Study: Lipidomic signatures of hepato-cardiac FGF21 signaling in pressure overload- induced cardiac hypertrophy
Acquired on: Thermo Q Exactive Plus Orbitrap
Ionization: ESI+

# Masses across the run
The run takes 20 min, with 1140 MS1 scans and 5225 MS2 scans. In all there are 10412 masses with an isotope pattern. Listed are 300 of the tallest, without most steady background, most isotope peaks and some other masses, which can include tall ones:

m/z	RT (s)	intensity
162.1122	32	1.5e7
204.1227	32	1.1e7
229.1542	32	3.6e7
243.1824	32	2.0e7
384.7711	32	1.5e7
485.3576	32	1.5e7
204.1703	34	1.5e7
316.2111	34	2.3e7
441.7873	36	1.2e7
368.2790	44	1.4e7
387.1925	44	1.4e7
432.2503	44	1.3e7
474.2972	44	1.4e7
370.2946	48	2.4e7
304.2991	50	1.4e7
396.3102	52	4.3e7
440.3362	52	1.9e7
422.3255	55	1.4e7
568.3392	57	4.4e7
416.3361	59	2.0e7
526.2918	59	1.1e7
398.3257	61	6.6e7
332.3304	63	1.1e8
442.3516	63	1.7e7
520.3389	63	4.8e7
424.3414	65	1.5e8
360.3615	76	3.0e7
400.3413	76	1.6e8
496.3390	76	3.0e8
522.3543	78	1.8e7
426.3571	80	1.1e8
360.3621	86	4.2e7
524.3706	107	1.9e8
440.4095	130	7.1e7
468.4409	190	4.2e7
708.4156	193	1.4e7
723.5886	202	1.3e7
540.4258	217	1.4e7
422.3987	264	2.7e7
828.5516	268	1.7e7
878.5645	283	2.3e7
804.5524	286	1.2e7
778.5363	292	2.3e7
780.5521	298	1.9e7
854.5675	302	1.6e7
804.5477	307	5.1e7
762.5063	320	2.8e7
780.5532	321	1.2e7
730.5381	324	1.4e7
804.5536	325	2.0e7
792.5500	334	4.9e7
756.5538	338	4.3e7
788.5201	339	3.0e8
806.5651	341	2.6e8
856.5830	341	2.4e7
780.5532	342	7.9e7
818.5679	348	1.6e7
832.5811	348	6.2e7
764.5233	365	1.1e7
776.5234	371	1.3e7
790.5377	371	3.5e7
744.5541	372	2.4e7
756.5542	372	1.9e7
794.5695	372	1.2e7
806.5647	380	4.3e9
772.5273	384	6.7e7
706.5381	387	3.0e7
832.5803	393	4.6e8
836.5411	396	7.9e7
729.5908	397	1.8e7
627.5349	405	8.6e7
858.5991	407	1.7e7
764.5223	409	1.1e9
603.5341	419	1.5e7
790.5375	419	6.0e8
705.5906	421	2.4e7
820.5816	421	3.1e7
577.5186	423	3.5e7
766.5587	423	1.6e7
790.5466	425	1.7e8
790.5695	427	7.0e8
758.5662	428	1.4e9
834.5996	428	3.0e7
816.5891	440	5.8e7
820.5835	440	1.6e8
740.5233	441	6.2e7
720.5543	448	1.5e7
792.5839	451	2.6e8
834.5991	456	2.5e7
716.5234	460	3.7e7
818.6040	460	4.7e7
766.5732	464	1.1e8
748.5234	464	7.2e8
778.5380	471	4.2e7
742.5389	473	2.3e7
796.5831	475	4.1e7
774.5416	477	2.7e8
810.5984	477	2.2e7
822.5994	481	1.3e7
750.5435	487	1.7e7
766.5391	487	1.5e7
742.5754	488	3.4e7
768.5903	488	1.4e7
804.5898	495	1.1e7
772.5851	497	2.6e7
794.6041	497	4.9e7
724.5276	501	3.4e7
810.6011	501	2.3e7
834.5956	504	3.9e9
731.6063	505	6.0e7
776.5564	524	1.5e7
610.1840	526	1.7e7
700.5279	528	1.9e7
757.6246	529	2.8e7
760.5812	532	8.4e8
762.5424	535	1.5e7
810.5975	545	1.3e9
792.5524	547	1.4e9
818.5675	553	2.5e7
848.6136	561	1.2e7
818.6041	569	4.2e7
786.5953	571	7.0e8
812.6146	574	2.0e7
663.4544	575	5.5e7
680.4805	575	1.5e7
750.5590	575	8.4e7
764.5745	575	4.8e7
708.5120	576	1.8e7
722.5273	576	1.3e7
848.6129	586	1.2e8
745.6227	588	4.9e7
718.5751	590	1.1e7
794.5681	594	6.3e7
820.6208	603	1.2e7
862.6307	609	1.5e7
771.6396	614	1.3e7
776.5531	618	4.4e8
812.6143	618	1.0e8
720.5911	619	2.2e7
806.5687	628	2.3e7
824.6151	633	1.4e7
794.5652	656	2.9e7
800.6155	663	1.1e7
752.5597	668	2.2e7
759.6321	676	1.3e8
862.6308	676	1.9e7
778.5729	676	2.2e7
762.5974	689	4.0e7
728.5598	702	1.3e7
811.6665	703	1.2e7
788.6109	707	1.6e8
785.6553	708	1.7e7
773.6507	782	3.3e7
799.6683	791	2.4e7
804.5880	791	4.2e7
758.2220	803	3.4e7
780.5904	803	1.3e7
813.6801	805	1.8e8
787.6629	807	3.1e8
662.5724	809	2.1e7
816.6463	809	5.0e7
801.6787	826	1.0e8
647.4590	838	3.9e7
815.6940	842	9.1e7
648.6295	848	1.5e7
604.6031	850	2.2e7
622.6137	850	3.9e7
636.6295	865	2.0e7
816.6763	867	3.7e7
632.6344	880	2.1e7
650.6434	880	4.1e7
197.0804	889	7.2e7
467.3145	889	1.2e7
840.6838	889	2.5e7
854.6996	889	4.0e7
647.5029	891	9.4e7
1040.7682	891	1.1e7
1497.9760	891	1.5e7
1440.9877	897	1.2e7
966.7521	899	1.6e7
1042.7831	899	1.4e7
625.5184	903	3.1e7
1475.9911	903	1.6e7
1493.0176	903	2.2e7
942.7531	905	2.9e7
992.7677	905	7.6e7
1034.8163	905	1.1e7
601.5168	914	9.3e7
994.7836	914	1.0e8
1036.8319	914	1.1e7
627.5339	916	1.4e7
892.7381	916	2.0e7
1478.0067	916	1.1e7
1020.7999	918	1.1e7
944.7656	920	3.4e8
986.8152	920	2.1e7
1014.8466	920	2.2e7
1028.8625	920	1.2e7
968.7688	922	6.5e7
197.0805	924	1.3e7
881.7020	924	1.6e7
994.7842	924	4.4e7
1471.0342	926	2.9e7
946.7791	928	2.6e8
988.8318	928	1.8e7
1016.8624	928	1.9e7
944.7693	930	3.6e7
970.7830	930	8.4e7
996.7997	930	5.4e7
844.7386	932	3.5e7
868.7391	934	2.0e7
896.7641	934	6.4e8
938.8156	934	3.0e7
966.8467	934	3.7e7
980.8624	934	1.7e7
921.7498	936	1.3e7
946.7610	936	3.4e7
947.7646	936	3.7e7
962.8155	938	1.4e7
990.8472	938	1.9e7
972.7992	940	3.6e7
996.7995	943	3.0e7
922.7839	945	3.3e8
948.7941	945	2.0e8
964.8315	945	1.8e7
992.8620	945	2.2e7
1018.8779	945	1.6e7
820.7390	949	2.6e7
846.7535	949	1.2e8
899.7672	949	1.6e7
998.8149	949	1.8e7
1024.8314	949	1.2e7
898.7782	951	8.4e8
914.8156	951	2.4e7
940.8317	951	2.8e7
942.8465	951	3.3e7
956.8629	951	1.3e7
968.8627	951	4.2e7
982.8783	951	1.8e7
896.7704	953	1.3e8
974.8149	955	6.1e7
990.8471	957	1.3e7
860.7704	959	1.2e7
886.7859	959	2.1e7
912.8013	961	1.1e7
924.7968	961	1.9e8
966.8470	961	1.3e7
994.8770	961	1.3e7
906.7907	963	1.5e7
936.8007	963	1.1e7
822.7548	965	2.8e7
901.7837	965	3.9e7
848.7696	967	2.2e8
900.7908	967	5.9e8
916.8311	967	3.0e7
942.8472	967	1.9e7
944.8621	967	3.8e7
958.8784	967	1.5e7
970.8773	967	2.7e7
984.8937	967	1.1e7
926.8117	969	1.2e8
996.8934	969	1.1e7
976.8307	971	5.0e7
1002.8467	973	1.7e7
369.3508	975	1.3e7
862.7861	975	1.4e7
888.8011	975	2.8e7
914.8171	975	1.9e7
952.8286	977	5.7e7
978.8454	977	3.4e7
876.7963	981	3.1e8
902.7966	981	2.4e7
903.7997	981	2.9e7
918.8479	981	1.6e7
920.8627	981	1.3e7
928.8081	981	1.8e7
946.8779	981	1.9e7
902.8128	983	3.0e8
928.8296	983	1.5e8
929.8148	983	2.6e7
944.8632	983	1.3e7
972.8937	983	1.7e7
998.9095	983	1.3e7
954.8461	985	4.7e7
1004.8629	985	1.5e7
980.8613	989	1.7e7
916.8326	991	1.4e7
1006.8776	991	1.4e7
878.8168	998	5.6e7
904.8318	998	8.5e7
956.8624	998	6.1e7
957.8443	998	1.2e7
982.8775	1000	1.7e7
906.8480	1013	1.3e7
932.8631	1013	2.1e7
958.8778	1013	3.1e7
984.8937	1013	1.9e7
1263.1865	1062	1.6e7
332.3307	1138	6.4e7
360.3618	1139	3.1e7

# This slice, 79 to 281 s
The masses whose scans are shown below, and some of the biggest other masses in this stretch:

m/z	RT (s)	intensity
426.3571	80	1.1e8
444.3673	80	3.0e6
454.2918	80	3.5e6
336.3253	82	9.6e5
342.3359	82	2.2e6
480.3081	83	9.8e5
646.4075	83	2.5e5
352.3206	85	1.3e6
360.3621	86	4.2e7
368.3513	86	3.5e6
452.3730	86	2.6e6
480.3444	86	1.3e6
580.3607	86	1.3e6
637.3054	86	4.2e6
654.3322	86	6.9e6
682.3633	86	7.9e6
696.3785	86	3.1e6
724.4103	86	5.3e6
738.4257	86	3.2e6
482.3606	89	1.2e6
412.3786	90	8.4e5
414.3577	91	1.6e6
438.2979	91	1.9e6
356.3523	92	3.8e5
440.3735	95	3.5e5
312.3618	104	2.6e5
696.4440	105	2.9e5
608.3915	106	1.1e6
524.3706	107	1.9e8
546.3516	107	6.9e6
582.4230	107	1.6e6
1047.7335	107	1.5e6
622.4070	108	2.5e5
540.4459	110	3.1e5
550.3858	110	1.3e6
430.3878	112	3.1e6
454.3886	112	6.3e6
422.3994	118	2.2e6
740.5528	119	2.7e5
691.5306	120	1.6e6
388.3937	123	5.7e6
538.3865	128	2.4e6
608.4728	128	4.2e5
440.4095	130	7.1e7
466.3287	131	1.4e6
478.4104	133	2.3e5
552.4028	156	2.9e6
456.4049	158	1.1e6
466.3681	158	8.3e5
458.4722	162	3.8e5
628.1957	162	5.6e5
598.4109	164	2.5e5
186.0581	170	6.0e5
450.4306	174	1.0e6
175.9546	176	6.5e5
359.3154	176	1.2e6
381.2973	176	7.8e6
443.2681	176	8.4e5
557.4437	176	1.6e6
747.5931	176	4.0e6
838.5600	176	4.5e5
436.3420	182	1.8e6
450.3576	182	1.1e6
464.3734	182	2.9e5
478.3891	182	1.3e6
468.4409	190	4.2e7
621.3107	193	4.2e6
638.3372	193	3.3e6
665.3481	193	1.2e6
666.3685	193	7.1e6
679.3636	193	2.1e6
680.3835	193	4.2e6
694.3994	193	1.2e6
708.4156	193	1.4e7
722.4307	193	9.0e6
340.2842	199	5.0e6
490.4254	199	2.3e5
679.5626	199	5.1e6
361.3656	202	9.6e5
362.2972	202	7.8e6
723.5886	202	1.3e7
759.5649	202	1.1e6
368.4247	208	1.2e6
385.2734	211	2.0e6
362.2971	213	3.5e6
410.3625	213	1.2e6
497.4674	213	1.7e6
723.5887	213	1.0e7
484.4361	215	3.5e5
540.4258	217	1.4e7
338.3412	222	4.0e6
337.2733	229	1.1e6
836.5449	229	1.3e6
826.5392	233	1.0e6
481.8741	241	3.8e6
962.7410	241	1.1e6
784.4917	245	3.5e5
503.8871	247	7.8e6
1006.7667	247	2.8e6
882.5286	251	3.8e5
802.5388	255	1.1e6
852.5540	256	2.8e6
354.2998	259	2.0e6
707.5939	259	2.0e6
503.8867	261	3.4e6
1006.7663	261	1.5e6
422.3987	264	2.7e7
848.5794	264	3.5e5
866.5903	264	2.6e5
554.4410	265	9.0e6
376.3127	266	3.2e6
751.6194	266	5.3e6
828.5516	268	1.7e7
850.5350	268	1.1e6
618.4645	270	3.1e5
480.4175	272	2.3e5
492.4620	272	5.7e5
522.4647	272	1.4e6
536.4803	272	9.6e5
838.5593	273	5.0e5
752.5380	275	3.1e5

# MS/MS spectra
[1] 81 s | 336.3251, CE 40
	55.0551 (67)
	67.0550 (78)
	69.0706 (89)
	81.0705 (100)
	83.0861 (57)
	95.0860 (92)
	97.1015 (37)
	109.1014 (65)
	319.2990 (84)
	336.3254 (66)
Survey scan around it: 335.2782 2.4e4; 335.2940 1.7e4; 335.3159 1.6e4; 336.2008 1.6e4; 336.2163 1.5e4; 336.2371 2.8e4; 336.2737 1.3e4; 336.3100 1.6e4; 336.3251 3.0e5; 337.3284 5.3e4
Composition C22H42NO+; not identified further.
Peaks: 336.3254 C22H42NO+ (precursor) | 319.2990 C22H39O+ loss of NH3 | 109.1014 C8H13+ | 97.1015 C7H13+ | 95.0860 C7H11+ | 83.0861 C6H11+ | 81.0705 C6H9+ | 69.0706 C5H9+ | 67.0550 C5H7+ | 55.0551 C4H7+

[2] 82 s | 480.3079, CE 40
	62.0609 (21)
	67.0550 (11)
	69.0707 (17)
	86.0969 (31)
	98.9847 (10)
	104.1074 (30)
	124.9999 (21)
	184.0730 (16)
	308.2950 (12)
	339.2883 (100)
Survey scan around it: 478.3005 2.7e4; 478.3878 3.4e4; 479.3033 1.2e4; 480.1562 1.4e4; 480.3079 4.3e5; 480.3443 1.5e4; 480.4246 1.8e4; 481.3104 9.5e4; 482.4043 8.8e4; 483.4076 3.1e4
Composition C23H47NO7P+; not identified further.
Peaks: 308.2950 C20H38NO+ loss of C3H9O6P | 184.0730 C5H15NO4P+ | 124.9999 C2H6O4P+ | 104.1074 C5H14NO+ | 98.9847 H4O4P+ | 86.0969 C5H12N+ | 69.0707 C5H9+ | 67.0550 C5H7+ | 62.0609 C2H8NO+

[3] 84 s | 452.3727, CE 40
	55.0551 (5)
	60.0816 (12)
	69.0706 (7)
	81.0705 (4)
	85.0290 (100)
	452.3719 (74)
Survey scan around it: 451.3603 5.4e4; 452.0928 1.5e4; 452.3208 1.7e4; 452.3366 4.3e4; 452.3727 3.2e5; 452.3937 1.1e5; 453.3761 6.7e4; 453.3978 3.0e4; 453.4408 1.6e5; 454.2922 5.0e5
Composition C27H50NO4+; not identified further.
Peaks: 452.3719 C27H50NO4+ (precursor) | 85.0290 C4H5O2+ | 81.0705 C6H9+ | 69.0706 C5H9+ | 60.0816 C3H10N+ | 55.0551 C4H7+

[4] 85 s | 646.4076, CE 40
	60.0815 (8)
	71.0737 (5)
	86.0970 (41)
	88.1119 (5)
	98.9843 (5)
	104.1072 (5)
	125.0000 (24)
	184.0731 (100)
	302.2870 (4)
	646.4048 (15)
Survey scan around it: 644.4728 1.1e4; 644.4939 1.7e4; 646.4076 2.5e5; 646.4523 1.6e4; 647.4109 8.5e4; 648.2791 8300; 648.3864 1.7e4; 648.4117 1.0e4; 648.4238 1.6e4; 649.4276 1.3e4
Best ion formula, uncertain: C33H61NO9P+.
Peaks: 646.4048 C33H61NO9P+ (precursor) | 184.0731 C5H15NO4P+ | 125.0000 C2H6O4P+ | 104.1072 C5H14NO+ | 98.9843 H4O4P+ | 88.1119 C5H14N+ | 86.0970 C5H12N+ | 60.0815 C3H10N+

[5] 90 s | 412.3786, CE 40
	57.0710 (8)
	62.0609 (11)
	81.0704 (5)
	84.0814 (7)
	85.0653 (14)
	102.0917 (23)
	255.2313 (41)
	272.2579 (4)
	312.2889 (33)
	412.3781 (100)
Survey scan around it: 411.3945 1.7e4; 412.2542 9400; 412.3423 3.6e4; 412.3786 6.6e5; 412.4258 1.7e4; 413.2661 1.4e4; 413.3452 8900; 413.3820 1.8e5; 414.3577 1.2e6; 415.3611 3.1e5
Best ion formula, uncertain: C25H50NO3+.
Peaks: 412.3781 C25H50NO3+ (precursor) | 312.2889 C19H38NO2+ loss of C6H12O | 272.2579 C16H34NO2+ loss of C9H16O | 255.2313 C16H31O2+ loss of C9H19NO | 102.0917 C5H12NO+ | 85.0653 C5H9O+ | 84.0814 C5H10N+ | 81.0704 C6H9+ | 62.0609 C2H8NO+ | 57.0710 C4H9+

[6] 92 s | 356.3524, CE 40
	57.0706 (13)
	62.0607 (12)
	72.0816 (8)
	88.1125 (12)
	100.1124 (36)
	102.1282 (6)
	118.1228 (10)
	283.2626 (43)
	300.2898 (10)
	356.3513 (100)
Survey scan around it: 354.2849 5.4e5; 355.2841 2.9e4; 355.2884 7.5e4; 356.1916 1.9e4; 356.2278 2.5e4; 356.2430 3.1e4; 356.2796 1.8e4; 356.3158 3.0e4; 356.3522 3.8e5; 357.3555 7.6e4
Likely formula C22H45NO2 ([M+H]+, ion C22H46NO2+).
Peaks: 356.3513 C22H46NO2+ (precursor) | 300.2898 C18H38NO2+ loss of C4H8 | 283.2626 C18H35O2+ loss of C4H11N | 118.1228 C6H16NO+ | 102.1282 C6H16N+ | 100.1124 C6H14N+ | 88.1125 C5H14N+ | 72.0816 C4H10N+ | 62.0607 C2H8NO+ | 57.0706 C4H9+

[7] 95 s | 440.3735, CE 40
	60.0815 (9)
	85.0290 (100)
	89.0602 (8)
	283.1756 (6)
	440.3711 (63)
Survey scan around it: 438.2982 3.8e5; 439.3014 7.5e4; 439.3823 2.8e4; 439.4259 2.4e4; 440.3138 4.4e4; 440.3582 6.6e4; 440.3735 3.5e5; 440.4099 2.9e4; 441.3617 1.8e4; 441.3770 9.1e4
acylcarnitine; CAR 19:1; C26H49NO4; [M+H]+.
Peaks: 440.3711 C26H50NO4+ (precursor) | 85.0290 C4H5O2+ | 60.0815 C3H10N+

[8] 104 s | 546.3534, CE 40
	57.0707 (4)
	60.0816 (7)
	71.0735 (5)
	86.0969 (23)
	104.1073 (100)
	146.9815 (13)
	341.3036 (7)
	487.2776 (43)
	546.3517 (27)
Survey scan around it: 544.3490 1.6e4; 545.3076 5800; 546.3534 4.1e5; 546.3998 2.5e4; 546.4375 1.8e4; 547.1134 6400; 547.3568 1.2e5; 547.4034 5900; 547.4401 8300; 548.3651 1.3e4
Composition C26H54NNaO7P+; not identified further.
Peaks: 546.3517 C26H54NNaO7P+ (precursor) | 146.9815 C2H5NaO4P+ | 104.1073 C5H14NO+ | 86.0969 C5H12N+ | 60.0816 C3H10N+ | 57.0707 C4H9+

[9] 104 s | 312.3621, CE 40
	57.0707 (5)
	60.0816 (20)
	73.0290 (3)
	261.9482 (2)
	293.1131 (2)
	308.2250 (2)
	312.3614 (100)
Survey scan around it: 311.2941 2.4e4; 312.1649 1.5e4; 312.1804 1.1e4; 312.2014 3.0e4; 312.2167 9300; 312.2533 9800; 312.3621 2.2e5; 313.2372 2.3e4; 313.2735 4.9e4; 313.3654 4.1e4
Composition C21H46N+; not identified further.
Ranked candidates for C21H46N [M]+: trimethyl(octadecyl)azanium, CCCCCCCCCCCCCCCCCC[N+](C)(C)C, p=22% | none of these, p=78%
Peaks: 312.3614 C21H46N+ (precursor) | 60.0816 C3H10N+ | 57.0707 C4H9+

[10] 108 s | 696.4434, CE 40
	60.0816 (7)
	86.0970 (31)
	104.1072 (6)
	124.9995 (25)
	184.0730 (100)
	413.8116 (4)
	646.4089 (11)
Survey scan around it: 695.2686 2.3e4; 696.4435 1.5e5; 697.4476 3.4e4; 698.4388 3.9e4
Candidate ion formulas, none certain: C34H67NO11P+ 0.55. Top candidate: [M+H]+ of C34H66NO11P. Under C34H67NO11P+: fragments: 646.4089 C33H61NO9P+, 184.0730 C5H15NO4P+, 124.9995 C2H6O4P+, 104.1072 C5H14NO+, 86.0970 C5H12N+, 60.0816 C3H10N+.

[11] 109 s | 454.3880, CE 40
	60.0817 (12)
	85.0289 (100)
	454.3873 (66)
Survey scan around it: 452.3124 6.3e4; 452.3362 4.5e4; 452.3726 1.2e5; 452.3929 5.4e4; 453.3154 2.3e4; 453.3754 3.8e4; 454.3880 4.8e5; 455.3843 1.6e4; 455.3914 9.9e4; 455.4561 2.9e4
Composition C27H52NO4+; not identified further.
Peaks: 454.3873 C27H52NO4+ (precursor) | 85.0289 C4H5O2+ | 60.0817 C3H10N+

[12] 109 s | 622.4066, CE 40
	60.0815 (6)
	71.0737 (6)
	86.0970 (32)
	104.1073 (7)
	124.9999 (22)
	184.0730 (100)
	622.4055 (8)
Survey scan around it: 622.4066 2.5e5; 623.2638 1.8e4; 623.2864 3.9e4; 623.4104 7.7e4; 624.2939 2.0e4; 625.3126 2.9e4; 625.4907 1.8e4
Likely formula C31H61NO9P ([M]+, ion C31H61NO9P+).
Peaks: 622.4055 C31H61NO9P+ (precursor) | 184.0730 C5H15NO4P+ | 124.9999 C2H6O4P+ | 104.1073 C5H14NO+ | 86.0970 C5H12N+ | 60.0815 C3H10N+

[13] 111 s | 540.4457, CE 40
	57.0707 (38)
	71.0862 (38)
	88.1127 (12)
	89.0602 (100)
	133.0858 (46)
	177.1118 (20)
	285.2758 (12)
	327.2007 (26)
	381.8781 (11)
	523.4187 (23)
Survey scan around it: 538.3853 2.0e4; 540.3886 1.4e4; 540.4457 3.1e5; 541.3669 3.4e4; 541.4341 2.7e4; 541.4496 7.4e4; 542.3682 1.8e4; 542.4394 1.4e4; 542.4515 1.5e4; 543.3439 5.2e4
Likely formula C28H58O8 ([M+NH4]+, ion C28H62NO8+).
Ranked candidates for C28H58O8 [M+NH4]+: CCCCCCCCCCCCCCOCCOCCOCCOCCOCCOCCOCCO, p=53% | none of these, p=47%
Peaks: 327.2007 C14H31O8+ | 71.0862 C5H11+ | 57.0707 C4H9+

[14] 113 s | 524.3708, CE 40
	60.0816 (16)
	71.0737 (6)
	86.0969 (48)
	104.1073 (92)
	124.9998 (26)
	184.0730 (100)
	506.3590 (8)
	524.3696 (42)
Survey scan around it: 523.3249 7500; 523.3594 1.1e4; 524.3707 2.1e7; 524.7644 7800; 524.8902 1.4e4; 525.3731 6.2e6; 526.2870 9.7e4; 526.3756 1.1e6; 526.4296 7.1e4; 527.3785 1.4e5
Appears at about the same time as scan 8, and together they fit one molecule, C26H54NO7P, as [M+Na]+ there and [M+H]+ here. [M+H]+ of LPC 18:0, C26H54NO7P (rule-based lipid annotation).
Peaks: 524.3696 C26H55NO7P+ (precursor) | 184.0730 C5H15NO4P+ | 124.9998 C2H6O4P+ | 104.1073 C5H14NO+ | 86.0969 C5H12N+ | 60.0816 C3H10N+

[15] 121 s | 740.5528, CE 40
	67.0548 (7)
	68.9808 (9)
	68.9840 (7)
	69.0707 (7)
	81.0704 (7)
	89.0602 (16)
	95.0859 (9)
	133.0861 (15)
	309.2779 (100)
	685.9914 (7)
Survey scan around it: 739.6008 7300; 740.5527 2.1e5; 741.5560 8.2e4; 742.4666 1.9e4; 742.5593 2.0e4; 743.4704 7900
Likely formula C38H74O12 ([M+NH4]+, ion C38H78NO12+).

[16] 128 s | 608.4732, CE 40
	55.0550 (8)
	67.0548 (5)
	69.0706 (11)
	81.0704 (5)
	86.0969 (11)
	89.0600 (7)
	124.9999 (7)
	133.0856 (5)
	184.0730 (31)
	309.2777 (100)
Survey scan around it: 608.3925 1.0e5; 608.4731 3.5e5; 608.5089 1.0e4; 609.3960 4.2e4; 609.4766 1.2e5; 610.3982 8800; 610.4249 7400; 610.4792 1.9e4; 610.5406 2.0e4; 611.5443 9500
By mass alone: 89.0600 C4H9O2+, 86.0969 C5H12N+, 81.0704 C6H9+, 69.0706 C5H9+, 55.0550 C4H7+.

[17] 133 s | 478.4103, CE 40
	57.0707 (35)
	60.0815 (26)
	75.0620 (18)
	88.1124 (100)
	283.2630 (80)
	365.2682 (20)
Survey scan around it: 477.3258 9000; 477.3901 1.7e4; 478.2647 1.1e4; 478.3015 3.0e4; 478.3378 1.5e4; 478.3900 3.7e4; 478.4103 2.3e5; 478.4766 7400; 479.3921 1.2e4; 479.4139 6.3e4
By mass alone: 88.1124 C5H14N+, 60.0815 C3H10N+, 57.0707 C4H9+. Candidate ion formulas, none certain: C26H56NO6+ 0.33.

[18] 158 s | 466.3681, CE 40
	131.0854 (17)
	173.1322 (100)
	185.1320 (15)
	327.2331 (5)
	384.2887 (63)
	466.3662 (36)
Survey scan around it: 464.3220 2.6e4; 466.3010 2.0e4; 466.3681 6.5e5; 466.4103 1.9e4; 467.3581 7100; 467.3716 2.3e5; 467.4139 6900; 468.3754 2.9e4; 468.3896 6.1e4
Level 4: C31H48NO2+.
Peaks: 466.3662 C31H48NO2+ (precursor) | 384.2887 C25H38NO2+ loss of C6H10 | 327.2331 C22H31O2+ loss of C9H17N | 185.1320 C14H17+ | 173.1322 C13H17+ | 131.0854 C10H11+

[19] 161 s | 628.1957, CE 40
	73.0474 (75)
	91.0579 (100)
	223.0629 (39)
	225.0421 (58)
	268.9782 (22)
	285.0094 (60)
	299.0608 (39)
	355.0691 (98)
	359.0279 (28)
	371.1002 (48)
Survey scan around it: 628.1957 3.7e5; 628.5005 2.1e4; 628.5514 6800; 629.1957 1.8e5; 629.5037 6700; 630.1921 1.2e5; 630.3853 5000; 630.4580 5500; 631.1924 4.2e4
Likely siloxane background ion.

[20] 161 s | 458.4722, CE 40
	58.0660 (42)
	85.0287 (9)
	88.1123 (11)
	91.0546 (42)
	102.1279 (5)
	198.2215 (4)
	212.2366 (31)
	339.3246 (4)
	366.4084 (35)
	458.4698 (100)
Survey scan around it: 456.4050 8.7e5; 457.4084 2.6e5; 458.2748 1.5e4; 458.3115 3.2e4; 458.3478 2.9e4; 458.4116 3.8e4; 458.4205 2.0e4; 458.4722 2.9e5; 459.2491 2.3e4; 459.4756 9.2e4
Candidate ion formulas, none certain: C32H60N+ 0.84. Under C32H60N+: peaks explained: 366.4084 C25H52N+, 198.2215 C13H28N+, 102.1279 C6H16N+, 91.0546 C7H7+, 88.1123 C5H14N+, 58.0660 C3H8N+.

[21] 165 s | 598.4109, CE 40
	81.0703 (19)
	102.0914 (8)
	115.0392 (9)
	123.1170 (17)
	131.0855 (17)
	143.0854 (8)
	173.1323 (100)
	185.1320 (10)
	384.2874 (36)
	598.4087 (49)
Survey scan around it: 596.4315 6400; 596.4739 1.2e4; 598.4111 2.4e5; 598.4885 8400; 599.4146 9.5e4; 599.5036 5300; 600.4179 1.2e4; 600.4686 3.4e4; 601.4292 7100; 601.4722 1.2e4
Candidate ion formulas, none certain: C36H56NO6+ 0.60. Under C36H56NO6+: assigned ions: 185.1320 C14H17+, 173.1323 C13H17+, 143.0854 C11H11+, 131.0855 C10H11+, 123.1170 C9H15+, 115.0392 C5H7O3+, 102.0914 C5H12NO+, 81.0703 C6H9+.

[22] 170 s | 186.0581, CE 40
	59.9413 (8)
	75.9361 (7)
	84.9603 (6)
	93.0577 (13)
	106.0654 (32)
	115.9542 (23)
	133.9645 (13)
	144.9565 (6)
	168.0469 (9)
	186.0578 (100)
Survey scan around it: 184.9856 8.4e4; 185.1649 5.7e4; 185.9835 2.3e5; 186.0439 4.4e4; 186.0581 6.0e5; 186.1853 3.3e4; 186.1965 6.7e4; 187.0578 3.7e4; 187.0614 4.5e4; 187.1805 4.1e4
Best ion formula, uncertain: C8H12NO2S+. The call may need more than this one scan.

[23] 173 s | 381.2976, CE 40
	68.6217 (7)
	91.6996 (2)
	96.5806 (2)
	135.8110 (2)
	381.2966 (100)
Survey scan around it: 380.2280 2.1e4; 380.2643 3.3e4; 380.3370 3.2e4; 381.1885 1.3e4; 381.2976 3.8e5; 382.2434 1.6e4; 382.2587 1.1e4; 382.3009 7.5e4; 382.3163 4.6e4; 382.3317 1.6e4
Composition C21H42NaO4+; not identified further. Another ion of the same compound would help confirm this.

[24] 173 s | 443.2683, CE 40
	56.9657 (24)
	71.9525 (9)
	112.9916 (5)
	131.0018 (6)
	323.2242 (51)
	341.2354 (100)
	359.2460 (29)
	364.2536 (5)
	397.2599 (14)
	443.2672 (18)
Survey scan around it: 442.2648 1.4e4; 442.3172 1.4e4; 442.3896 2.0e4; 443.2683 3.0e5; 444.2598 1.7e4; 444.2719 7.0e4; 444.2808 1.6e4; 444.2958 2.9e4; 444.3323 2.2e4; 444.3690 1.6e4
Candidate ion formulas, none certain: C21H39N4O4S+ 0.11.

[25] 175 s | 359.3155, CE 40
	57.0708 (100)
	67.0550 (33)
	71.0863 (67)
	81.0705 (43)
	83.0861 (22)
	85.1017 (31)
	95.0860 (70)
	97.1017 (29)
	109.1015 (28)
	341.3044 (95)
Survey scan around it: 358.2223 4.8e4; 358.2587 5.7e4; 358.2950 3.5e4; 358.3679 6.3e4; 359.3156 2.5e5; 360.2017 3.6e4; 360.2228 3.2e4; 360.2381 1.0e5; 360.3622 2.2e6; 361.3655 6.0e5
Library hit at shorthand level: MG 18:0 | C21H42O4 | [M+H]+.
Peaks: 341.3044 C21H41O3+ loss of H2O | 109.1015 C8H13+ | 97.1017 C7H13+ | 95.0860 C7H11+ | 85.1017 C6H13+ | 83.0861 C6H11+ | 81.0705 C6H9+ | 71.0863 C5H11+ | 67.0550 C5H7+ | 57.0708 C4H9+

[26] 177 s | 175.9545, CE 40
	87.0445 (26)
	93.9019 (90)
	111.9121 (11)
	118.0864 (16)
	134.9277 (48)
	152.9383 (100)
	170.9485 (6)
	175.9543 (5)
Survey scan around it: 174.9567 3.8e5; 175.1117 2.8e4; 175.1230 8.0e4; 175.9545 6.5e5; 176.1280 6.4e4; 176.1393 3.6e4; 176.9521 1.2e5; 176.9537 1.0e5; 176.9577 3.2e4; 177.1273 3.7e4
Likely inorganic or metal-containing ion.

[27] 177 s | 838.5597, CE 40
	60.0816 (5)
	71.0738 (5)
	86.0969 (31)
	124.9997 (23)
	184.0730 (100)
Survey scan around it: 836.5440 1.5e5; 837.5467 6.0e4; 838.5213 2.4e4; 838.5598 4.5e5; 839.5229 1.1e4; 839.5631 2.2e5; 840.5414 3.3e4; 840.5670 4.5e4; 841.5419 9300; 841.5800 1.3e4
By mass alone: 86.0969 C5H12N+, 60.0816 C3H10N+.

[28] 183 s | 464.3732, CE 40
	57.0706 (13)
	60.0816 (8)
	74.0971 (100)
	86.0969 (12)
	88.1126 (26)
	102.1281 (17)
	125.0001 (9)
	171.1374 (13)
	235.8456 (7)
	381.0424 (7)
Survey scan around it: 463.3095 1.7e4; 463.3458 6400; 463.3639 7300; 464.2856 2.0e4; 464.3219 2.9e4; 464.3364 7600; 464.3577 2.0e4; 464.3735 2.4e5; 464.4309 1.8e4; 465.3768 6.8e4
Composition C28H50NO4+; not identified further.
Peaks: 102.1281 C6H16N+ | 88.1126 C5H14N+ | 86.0969 C5H12N+ | 74.0971 C4H12N+ | 60.0816 C3H10N+ | 57.0706 C4H9+

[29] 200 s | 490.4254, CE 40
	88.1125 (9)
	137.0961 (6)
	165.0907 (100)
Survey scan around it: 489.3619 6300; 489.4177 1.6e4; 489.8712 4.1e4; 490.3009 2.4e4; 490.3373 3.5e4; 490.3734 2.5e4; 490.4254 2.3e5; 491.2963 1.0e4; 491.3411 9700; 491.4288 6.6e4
Composition C31H56NO3+; not identified further.
Peaks: 165.0907 C10H13O2+ | 137.0961 C9H13O+ | 88.1125 C5H14N+

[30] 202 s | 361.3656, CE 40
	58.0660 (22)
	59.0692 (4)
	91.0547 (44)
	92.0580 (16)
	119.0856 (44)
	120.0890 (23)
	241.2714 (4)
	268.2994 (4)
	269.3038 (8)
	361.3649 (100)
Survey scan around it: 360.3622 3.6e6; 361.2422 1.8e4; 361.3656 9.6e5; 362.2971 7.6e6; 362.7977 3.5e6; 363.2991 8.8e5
Likely formula C25H46N ([M]+, ion C25H46N+). The selected precursor is its M+1 isotope peak.

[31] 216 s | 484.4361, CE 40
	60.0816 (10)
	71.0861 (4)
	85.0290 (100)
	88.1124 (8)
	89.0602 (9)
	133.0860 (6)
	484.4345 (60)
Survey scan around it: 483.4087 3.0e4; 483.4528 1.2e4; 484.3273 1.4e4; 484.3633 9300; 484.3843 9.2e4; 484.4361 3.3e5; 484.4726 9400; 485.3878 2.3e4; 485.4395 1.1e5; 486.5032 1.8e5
Composition C29H58NO4+; not identified further.
Peaks: 484.4345 C29H58NO4+ (precursor) | 88.1124 C5H14N+ | 85.0290 C4H5O2+ | 71.0861 C5H11+ | 60.0816 C3H10N+

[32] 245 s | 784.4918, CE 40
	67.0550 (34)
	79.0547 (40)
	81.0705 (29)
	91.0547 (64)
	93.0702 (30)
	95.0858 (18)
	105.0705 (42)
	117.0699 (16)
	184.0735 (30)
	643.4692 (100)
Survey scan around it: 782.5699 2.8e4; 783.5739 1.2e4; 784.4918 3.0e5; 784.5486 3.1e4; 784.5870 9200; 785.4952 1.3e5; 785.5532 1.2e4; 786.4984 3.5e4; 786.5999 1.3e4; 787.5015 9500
Level 4: C45H71NO8P+.
Peaks: 184.0735 C5H15NO4P+ | 117.0699 C9H9+ | 105.0705 C8H9+ | 95.0858 C7H11+ | 93.0702 C7H9+ | 91.0547 C7H7+ | 81.0705 C6H9+ | 79.0547 C6H7+ | 67.0550 C5H7+

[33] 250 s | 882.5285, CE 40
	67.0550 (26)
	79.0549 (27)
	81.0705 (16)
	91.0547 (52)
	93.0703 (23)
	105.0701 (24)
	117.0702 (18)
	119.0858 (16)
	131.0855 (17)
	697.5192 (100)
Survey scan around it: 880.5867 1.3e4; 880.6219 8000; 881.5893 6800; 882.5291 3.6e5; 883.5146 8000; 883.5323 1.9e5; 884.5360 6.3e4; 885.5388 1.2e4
PS 44:11, C50H76NO10P, [M+H]+; phosphatidylserine by its class-specific fragments.
Peaks: 131.0855 C10H11+ | 119.0858 C9H11+ | 117.0702 C9H9+ | 105.0701 C8H9+ | 93.0703 C7H9+ | 91.0547 C7H7+ | 81.0705 C6H9+ | 79.0549 C6H7+ | 67.0550 C5H7+

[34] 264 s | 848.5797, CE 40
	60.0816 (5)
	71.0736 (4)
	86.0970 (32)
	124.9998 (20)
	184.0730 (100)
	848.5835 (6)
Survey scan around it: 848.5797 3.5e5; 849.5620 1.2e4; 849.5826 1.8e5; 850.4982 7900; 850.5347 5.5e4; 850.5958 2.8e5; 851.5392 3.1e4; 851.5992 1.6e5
Likely formula C48H82NO9P ([M+H]+, ion C48H83NO9P+).
Peaks: 848.5835 C48H83NO9P+ (precursor) | 184.0730 C5H15NO4P+ | 124.9998 C2H6O4P+ | 86.0970 C5H12N+ | 60.0816 C3H10N+

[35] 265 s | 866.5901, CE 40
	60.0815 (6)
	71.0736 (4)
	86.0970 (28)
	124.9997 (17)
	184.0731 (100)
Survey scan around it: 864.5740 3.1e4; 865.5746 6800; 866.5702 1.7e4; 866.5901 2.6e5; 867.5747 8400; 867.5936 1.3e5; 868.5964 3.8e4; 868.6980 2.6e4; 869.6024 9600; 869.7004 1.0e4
A weak lead: PC 40:6;O2, C48H84NO10P, [M+H]+.
Peaks: 184.0731 C5H15NO4P+ | 124.9997 C2H6O4P+ | 86.0970 C5H12N+ | 60.0815 C3H10N+

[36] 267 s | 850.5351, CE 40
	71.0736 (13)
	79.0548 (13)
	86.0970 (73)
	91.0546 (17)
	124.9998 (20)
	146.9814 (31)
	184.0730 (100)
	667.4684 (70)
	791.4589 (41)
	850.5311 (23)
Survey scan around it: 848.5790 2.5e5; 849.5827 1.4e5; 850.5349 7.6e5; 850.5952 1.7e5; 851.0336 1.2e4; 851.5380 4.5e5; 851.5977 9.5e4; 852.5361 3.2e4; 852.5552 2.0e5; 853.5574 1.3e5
Composition C48H78NNaO8P+; not identified further. Likely class: Glycerophospholipids.
Peaks: 850.5311 C48H78NNaO8P+ (precursor) | 146.9814 C2H5NaO4P+ | 91.0546 C7H7+ | 86.0970 C5H12N+ | 79.0548 C6H7+

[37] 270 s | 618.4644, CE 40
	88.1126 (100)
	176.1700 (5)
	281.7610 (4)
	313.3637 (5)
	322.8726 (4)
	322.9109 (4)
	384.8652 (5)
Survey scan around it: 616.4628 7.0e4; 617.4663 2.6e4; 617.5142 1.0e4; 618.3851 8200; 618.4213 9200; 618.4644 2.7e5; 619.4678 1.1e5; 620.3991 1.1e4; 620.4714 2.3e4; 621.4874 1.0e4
By mass alone: 88.1126 C5H14N+. Candidate ion formulas, none certain: C37H65NO4P+ 0.11.

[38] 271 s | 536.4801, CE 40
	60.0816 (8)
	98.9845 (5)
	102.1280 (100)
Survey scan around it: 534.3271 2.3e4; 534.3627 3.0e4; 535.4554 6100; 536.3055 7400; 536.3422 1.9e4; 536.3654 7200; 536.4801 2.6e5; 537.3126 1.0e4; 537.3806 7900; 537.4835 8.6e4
Candidate ion formulas, none certain: C30H67NO4P+ 0.78. Under C30H67NO4P+: fragment formulas: 102.1280 C6H16N+, 98.9845 H4O4P+, 60.0816 C3H10N+.

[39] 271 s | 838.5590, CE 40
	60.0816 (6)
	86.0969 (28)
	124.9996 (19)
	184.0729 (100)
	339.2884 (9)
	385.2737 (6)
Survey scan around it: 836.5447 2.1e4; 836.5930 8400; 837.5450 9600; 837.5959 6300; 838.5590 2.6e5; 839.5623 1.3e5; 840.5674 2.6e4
Best ion formula, uncertain: C46H81NO10P+. Another ion of the same compound would help confirm this.
Peaks: 184.0729 C5H15NO4P+ | 124.9996 C2H6O4P+

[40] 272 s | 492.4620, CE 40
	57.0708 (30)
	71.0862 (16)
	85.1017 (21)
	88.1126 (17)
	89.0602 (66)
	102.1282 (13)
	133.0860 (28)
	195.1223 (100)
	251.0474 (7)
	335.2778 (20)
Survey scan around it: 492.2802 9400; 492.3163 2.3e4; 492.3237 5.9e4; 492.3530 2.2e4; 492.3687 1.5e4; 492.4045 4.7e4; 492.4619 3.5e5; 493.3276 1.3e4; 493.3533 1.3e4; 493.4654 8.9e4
Best ion formula, uncertain: C28H62NO5+.
Ranked candidates for C28H58O5 [M+NH4]+: 1-[2-[2-[2-(2-decoxyethoxy)ethoxy]ethoxy]ethoxy]decane, CCCCCCCCCCOCCOCCOCCOCCOCCCCCCCCCC, p=27% | none of these, p=73%
Peaks: 195.1223 C8H19O5+ | 85.1017 C6H13+ | 71.0862 C5H11+ | 57.0708 C4H9+

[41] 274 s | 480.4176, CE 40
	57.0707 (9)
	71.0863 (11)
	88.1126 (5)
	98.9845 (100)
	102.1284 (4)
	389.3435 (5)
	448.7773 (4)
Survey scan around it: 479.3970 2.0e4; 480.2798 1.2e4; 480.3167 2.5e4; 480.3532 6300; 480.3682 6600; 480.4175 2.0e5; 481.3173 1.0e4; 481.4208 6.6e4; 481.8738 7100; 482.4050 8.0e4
Best ion formula, uncertain: C26H59NO4P+.
Peaks: 98.9845 H4O4P+ | 71.0863 C5H11+ | 57.0707 C4H9+

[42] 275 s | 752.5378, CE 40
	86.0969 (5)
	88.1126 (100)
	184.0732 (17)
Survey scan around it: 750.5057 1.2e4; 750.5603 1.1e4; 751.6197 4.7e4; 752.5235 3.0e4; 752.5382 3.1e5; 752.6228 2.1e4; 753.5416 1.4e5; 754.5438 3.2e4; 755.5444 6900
By mass alone: 88.1126 C5H14N+. Candidate ion formulas, none certain: C46H75NO5P+ 0.08.

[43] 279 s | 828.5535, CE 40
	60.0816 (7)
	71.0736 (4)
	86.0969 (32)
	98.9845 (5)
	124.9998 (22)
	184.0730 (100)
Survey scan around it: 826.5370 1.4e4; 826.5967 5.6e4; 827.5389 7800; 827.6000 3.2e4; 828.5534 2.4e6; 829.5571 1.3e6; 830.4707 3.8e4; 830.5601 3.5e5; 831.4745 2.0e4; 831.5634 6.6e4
Lipid: PC 40:9 (C48H78NO8P, [M+H]+). Only the total of carbons and double bonds is known.
Peaks: 184.0730 C5H15NO4P+ | 124.9998 C2H6O4P+ | 98.9845 H4O4P+ | 86.0969 C5H12N+ | 60.0816 C3H10N+

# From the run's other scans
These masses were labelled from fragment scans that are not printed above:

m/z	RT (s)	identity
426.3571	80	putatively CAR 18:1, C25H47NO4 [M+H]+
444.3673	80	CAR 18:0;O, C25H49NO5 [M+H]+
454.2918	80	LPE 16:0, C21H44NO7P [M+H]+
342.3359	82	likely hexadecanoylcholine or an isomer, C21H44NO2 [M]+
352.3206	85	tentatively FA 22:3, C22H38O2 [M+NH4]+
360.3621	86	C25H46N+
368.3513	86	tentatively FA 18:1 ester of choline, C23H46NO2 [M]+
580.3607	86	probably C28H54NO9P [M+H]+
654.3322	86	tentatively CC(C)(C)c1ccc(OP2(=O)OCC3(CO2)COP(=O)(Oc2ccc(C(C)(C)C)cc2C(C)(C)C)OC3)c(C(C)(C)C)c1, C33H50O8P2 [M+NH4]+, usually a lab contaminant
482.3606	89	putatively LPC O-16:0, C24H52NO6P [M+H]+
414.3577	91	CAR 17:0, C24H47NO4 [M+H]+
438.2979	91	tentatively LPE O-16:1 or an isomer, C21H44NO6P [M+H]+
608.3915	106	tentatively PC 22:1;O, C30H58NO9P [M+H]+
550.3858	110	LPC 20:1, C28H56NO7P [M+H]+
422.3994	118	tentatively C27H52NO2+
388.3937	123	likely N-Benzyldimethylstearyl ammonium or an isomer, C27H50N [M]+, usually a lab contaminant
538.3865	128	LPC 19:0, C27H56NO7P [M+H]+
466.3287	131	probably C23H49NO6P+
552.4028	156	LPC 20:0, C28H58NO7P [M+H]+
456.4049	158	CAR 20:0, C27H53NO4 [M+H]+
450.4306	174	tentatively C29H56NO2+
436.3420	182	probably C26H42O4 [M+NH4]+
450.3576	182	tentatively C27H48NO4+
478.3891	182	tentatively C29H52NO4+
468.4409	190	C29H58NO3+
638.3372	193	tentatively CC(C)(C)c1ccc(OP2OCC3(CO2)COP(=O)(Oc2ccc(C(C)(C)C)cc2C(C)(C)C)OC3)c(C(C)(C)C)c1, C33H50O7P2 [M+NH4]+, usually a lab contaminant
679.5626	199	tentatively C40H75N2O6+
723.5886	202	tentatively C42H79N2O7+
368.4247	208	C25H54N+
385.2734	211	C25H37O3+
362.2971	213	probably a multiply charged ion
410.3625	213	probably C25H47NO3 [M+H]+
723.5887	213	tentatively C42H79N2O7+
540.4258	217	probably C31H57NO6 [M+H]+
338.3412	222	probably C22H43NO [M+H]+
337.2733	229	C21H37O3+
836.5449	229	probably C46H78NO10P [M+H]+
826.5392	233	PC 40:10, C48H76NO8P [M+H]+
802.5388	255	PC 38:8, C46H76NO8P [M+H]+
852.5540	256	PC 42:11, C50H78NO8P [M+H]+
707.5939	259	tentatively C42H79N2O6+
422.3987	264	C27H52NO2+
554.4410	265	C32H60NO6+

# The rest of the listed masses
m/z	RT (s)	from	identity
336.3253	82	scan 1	C22H42NO+
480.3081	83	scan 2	C23H47NO7P+
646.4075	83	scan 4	tentatively C33H61NO9P+
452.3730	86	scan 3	C27H50NO4+
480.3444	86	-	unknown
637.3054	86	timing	probably [M+H]+ of the molecule that gives 654.3322 (C33H50O8P2), usually a lab contaminant
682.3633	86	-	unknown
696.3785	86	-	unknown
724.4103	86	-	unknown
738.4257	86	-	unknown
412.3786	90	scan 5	tentatively C25H50NO3+
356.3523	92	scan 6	probably C22H45NO2 [M+H]+
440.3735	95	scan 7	CAR 19:1, C26H49NO4 [M+H]+
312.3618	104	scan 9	C21H46N+
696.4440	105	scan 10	unknown
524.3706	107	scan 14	LPC 18:0, C26H54NO7P [M+H]+
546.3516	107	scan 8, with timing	probably [M+Na]+ of the molecule that gives 524.3706 (LPC 18:0)
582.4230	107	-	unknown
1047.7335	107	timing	probably [2M+H]+ of the molecule that gives 524.3706 (LPC 18:0)
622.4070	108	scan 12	probably C31H61NO9P [M]+
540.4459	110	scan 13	probably C28H58O8 [M+NH4]+
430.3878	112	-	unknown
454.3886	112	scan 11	C27H52NO4+
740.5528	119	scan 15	probably C38H74O12 [M+NH4]+
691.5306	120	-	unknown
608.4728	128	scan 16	unknown
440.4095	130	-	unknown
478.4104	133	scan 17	unknown
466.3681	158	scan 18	C31H48NO2+
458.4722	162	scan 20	unknown
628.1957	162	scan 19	probably a siloxane background ion
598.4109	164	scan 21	unknown
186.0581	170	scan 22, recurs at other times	tentatively C8H12NO2S+ (perhaps background, or a peak's tail)
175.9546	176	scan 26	probably an inorganic or metal-containing ion
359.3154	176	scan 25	putatively MG 18:0, C21H42O4 [M+H]+
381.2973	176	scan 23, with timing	probably [M+Na]+ of the molecule that gives 359.3154 (putatively MG 18:0)
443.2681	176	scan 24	unknown
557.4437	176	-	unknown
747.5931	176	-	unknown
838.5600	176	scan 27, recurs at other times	unknown (perhaps background, or a peak's tail)
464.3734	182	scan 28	C28H50NO4+
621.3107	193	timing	probably [M+H]+ of the molecule that gives 638.3372 (C33H50O7P2), usually a lab contaminant
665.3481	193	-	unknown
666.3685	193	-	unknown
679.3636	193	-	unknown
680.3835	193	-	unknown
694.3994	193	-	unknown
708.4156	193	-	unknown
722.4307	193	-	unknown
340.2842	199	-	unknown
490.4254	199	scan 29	C31H56NO3+
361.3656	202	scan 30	perhaps an isotope peak of C25H46N+
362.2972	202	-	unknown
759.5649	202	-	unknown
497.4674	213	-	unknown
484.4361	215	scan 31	C29H58NO4+
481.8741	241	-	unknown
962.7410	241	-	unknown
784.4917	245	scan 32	C45H71NO8P+
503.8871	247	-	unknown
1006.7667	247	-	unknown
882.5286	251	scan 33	PS 44:11, C50H76NO10P [M+H]+
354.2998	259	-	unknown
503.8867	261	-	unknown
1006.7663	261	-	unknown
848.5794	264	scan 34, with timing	probably [M+H-H2O]+ of the molecule that gives 866.5903 (tentatively PC 40:6;O2)
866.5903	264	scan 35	tentatively PC 40:6;O2, C48H84NO10P [M+H]+
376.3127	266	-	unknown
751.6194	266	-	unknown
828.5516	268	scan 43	PC 40:9, C48H78NO8P [M+H]+
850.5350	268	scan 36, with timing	probably [M+Na]+ of the molecule that gives 828.5516 (PC 40:9)
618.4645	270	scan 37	unknown
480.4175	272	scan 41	tentatively C26H59NO4P+
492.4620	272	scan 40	tentatively C28H62NO5+
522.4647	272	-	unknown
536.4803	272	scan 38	unknown
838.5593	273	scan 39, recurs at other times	tentatively C46H81NO10P+ (perhaps background, or a peak's tail)
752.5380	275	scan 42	unknown

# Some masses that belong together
- At 86 s, 2 masses probably come from one molecule, tentatively CC(C)(C)c1ccc(OP2(=O)OCC3(CO2)COP(=O)(Oc2ccc(C(C)(C)C)cc2C(C)(C)C)OC3)c(C(C)(C)C)c1 (C33H50O8P2), usually a lab contaminant: 654.3322 [M+NH4]+ and 637.3054 [M+H]+.
- At 107 s, 3 masses probably come from one molecule, LPC 18:0 (C26H54NO7P): 524.3706 [M+H]+, 546.3516 [M+Na]+ and 1047.7335 [2M+H]+.
- At 176 s, 2 masses probably come from one molecule, putatively MG 18:0 (C21H42O4): 359.3154 [M+H]+ and 381.2973 [M+Na]+.
- At 193 s, 2 masses probably come from one molecule, tentatively CC(C)(C)c1ccc(OP2OCC3(CO2)COP(=O)(Oc2ccc(C(C)(C)C)cc2C(C)(C)C)OC3)c(C(C)(C)C)c1 (C33H50O7P2), usually a lab contaminant: 638.3372 [M+NH4]+ and 621.3107 [M+H]+.
- At 264 s, 2 masses probably come from one molecule, tentatively PC 40:6;O2 (C48H84NO10P): 866.5903 [M+H]+ and 848.5794 [M+H-H2O]+.
- At 268 s, 2 masses probably come from one molecule, PC 40:9 (C48H78NO8P): 828.5516 [M+H]+ and 850.5350 [M+Na]+.